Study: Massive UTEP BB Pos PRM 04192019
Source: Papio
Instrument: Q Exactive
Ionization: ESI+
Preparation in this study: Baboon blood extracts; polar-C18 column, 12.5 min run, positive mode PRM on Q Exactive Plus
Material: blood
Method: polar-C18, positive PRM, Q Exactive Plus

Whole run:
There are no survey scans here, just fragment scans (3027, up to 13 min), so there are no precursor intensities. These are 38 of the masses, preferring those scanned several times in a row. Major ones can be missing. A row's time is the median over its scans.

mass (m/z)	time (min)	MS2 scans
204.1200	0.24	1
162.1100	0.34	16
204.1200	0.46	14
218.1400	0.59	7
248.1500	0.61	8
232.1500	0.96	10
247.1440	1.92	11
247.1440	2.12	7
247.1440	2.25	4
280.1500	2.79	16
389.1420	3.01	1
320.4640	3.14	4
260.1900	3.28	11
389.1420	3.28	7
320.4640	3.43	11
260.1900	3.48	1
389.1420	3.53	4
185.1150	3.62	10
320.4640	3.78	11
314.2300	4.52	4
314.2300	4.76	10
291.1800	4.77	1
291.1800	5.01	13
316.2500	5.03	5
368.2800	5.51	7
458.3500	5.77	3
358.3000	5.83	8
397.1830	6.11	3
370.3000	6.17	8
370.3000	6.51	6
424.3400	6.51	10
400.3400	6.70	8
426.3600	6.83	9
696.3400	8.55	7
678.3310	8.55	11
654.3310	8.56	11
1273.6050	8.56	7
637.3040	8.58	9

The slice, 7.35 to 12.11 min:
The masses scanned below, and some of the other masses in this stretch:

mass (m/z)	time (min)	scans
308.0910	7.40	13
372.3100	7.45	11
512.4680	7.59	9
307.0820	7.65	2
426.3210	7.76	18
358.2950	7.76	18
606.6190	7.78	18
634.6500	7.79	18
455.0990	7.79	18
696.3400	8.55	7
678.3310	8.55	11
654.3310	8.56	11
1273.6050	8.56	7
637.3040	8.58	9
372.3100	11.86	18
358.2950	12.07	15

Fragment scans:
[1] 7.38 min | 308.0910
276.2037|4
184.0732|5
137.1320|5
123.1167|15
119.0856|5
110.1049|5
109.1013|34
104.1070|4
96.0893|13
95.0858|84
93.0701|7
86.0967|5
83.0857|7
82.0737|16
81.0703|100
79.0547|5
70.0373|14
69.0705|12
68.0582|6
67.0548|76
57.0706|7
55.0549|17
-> Precursor ion composition C18H14NO4+; no structure assigned.
Assigned peaks:
55.0549 = C4H7+
67.0548 = C5H7+
79.0547 = C6H7+

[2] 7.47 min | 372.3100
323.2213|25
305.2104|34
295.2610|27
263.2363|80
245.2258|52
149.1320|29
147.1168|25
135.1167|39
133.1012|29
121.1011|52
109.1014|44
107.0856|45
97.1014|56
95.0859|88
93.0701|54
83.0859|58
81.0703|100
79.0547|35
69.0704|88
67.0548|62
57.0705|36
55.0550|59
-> Composition C21H42NO4+; not identified further.
Assigned peaks:
55.0550 = C4H7+
57.0705 = C4H9+
67.0548 = C5H7+
69.0704 = C5H9+
79.0547 = C6H7+
81.0703 = C6H9+
83.0859 = C6H11+
93.0701 = C7H9+
95.0859 = C7H11+
97.1014 = C7H13+
107.0856 = C8H11+
109.1014 = C8H13+
121.1011 = C9H13+
133.1012 = C10H13+
135.1167 = C10H15+
147.1168 = C11H15+
149.1320 = C11H17+
245.2258 = C18H29+
263.2363 = C18H31O+

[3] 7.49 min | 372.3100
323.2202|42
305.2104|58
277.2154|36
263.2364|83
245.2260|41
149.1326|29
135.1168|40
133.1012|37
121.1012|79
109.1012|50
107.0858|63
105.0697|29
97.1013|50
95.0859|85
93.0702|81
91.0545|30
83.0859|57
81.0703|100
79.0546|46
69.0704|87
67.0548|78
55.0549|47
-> Composition C21H42NO4+; not identified further.
Assigned peaks:
55.0549 = C4H7+
67.0548 = C5H7+
69.0704 = C5H9+
79.0546 = C6H7+
81.0703 = C6H9+
83.0859 = C6H11+
91.0545 = C7H7+
93.0702 = C7H9+
95.0859 = C7H11+
97.1013 = C7H13+
105.0697 = C8H9+
107.0858 = C8H11+
109.1012 = C8H13+
121.1012 = C9H13+
133.1012 = C10H13+
135.1168 = C10H15+
149.1326 = C11H17+
245.2260 = C18H29+
263.2364 = C18H31O+
277.2154 = C18H29O2+

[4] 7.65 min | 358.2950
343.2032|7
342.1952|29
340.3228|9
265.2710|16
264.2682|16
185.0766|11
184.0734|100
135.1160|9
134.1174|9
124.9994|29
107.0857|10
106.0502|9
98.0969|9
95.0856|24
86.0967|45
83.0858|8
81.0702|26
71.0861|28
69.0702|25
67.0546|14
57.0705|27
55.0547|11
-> By mass alone: 134.1174 C6H16NO2+, 107.0857 C8H11+, 106.0502 C3H8NO3+, 98.0969 C6H12N+, 95.0856 C7H11+, 86.0967 C5H12N+, 83.0858 C6H11+, 81.0702 C6H9+, 71.0861 C5H11+, 69.0702 C5H9+, 67.0546 C5H7+, 57.0705 C4H9+, 55.0547 C4H7+. No formula scored well. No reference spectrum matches.

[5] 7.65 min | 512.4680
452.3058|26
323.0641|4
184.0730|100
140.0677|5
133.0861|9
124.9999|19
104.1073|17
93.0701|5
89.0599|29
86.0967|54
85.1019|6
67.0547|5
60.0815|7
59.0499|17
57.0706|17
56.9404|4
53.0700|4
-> By mass alone: 104.1073 C5H14NO+, 93.0701 C7H9+, 89.0599 C4H9O2+, 86.0967 C5H12N+, 85.1019 C6H13+, 67.0547 C5H7+, 60.0815 C3H10N+, 59.0499 C3H7O+, 57.0706 C4H9+. Possible markers: 104.1073 (choline), 89.0599 (polyethylene glycol unit). No formula scored well. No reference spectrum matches.

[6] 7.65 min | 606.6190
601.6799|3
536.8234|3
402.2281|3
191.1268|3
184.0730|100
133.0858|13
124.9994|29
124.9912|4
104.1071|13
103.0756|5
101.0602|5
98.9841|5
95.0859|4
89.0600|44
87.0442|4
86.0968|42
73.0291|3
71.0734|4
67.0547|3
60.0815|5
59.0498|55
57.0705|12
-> By mass alone: 104.1071 C5H14NO+, 89.0600 C4H9O2+, 86.0968 C5H12N+, 60.0815 C3H10N+, 59.0498 C3H7O+, 57.0705 C4H9+. Possible markers: 89.0600 (polyethylene glycol unit). No formula scored well. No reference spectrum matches.

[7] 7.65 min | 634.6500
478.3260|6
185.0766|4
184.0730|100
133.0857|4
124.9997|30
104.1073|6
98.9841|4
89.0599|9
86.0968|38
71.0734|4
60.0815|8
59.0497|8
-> By mass alone: 104.1073 C5H14NO+, 89.0599 C4H9O2+, 86.0968 C5H12N+, 60.0815 C3H10N+, 59.0497 C3H7O+. No formula scored well. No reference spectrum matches.

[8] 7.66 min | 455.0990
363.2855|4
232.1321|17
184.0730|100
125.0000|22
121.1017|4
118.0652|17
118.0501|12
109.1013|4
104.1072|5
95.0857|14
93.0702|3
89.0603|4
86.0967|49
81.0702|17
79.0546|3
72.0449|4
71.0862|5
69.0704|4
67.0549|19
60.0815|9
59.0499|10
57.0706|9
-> By mass alone: 118.0652 C8H8N+, 118.0501 C4H8NO3+, 104.1072 C5H14NO+, 95.0857 C7H11+, 86.0967 C5H12N+, 81.0702 C6H9+, 67.0549 C5H7+, 60.0815 C3H10N+, 59.0499 C3H7O+, 57.0706 C4H9+. No formula scored well. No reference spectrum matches.

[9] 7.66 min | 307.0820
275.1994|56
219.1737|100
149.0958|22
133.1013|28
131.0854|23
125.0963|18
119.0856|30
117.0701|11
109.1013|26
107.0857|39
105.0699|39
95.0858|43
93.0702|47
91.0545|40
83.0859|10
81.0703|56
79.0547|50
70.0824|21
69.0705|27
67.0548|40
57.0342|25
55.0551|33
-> Best ion formula, uncertain: C16H11N4O3+. This spectrum alone may not be enough to confirm it.

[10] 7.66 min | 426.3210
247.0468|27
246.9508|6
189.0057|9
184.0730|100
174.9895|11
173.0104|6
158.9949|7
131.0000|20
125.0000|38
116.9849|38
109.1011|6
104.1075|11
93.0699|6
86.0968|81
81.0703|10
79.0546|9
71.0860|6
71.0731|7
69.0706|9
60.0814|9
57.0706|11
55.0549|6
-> By mass alone: 104.1075 C5H14NO+, 86.0968 C5H12N+, 81.0703 C6H9+, 79.0546 C6H7+, 71.0860 C5H11+, 69.0706 C5H9+, 60.0814 C3H10N+, 57.0706 C4H9+, 55.0549 C4H7+. No formula scored well. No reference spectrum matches.

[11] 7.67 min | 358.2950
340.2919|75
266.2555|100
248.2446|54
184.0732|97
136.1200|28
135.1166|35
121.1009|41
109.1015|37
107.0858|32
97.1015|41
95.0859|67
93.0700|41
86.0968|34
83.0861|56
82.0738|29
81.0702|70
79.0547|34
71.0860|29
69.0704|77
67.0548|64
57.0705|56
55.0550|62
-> By mass alone: 109.1015 C8H13+, 107.0858 C8H11+, 97.1015 C7H13+, 95.0859 C7H11+, 93.0700 C7H9+, 86.0968 C5H12N+, 83.0861 C6H11+, 81.0702 C6H9+, 79.0547 C6H7+, 71.0860 C5H11+, 69.0704 C5H9+, 67.0548 C5H7+, 57.0705 C4H9+, 55.0550 C4H7+. No formula scored well. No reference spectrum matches.

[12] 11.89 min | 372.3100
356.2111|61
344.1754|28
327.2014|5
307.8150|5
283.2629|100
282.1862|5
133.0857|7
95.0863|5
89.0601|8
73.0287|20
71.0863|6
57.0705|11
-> Best ion formula, uncertain: C21H42NO4+. This spectrum alone may not be enough to confirm it.
Assigned peaks:
57.0705 = C4H9+
71.0863 = C5H11+
73.0287 = C3H5O2+
95.0863 = C7H11+
283.2629 = C18H35O2+

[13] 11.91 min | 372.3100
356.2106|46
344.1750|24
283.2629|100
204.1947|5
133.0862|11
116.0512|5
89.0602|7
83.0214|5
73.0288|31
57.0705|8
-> Best ion formula, uncertain: C21H42NO4+. This scan alone may not settle the call.
Assigned peaks:
57.0705 = C4H9+
73.0288 = C3H5O2+
116.0512 = C8H6N+
204.1947 = C11H26NO2+
283.2629 = C18H35O2+

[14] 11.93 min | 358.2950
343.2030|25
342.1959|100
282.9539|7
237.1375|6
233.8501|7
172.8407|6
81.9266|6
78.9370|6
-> Best ion formula, uncertain: C20H40NO4+. This scan alone may not settle the call.

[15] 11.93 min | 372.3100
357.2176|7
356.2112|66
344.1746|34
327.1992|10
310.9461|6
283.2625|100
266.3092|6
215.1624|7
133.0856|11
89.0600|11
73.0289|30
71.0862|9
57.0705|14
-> Best ion formula, uncertain: C21H42NO4+. This scan alone may not settle the call.
Assigned peaks:
57.0705 = C4H9+
71.0862 = C5H11+
73.0289 = C3H5O2+
283.2625 = C18H35O2+

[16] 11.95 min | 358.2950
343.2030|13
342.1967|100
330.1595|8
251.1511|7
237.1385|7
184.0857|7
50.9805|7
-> Best ion formula, uncertain: C20H40NO4+. This scan alone may not settle the call.

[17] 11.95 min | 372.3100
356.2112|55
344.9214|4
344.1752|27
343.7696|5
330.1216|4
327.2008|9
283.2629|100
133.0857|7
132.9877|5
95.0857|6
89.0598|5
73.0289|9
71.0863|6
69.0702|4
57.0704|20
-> Best ion formula, uncertain: C21H42NO4+. This scan alone may not settle the call.
Assigned peaks:
57.0704 = C4H9+
69.0702 = C5H9+
71.0863 = C5H11+
73.0289 = C3H5O2+
95.0857 = C7H11+
283.2629 = C18H35O2+

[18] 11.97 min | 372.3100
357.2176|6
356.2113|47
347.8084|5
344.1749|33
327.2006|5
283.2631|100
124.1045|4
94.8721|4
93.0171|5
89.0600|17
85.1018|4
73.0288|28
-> Best ion formula, uncertain: C21H42NO4+. This scan alone may not settle the call.
Assigned peaks:
73.0288 = C3H5O2+
85.1018 = C6H13+
93.0171 = C2H5O4+
283.2631 = C18H35O2+

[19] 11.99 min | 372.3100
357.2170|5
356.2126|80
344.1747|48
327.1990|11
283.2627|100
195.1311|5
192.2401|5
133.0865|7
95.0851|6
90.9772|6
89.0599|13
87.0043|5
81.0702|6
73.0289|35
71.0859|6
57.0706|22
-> Best ion formula, uncertain: C21H42NO4+. This scan alone may not settle the call.
Assigned peaks:
57.0706 = C4H9+
71.0859 = C5H11+
73.0289 = C3H5O2+
81.0702 = C6H9+
95.0851 = C7H11+
283.2627 = C18H35O2+

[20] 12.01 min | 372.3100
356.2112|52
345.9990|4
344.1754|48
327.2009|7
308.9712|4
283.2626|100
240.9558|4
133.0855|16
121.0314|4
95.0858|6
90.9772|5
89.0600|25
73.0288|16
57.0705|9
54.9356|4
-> Best ion formula, uncertain: C21H42NO4+. This scan alone may not settle the call.
Assigned peaks:
57.0705 = C4H9+
73.0288 = C3H5O2+
95.0858 = C7H11+
283.2626 = C18H35O2+

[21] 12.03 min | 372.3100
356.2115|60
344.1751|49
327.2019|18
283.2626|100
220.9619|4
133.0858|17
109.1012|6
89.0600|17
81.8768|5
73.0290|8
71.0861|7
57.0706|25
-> Best ion formula, uncertain: C21H42NO4+. This scan alone may not settle the call.
Assigned peaks:
57.0706 = C4H9+
71.0861 = C5H11+
73.0290 = C3H5O2+
109.1012 = C8H13+
283.2626 = C18H35O2+

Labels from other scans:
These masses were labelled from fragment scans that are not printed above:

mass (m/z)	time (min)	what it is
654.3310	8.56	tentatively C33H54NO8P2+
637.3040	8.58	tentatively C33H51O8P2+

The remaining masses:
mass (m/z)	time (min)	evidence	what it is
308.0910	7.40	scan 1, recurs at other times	C18H14NO4+ (perhaps background, or a peak's tail)
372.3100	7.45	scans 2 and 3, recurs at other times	C21H42NO4+ (perhaps background, or a peak's tail)
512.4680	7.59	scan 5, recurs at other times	no label (perhaps background, or a peak's tail)
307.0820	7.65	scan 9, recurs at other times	tentatively C16H11N4O3+ (perhaps background, or a peak's tail)
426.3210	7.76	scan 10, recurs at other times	no label (perhaps background, or a peak's tail)
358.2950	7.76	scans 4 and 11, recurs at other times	no label (perhaps background, or a peak's tail)
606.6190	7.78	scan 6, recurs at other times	no label (perhaps background, or a peak's tail)
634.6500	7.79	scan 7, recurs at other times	no label (perhaps background, or a peak's tail)
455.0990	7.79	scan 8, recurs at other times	no label (perhaps background, or a peak's tail)
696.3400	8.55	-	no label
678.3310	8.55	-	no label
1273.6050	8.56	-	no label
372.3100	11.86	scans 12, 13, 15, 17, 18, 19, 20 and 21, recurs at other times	tentatively C21H42NO4+ (perhaps background, or a peak's tail)
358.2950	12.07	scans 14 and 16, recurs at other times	tentatively C20H40NO4+ (perhaps background, or a peak's tail)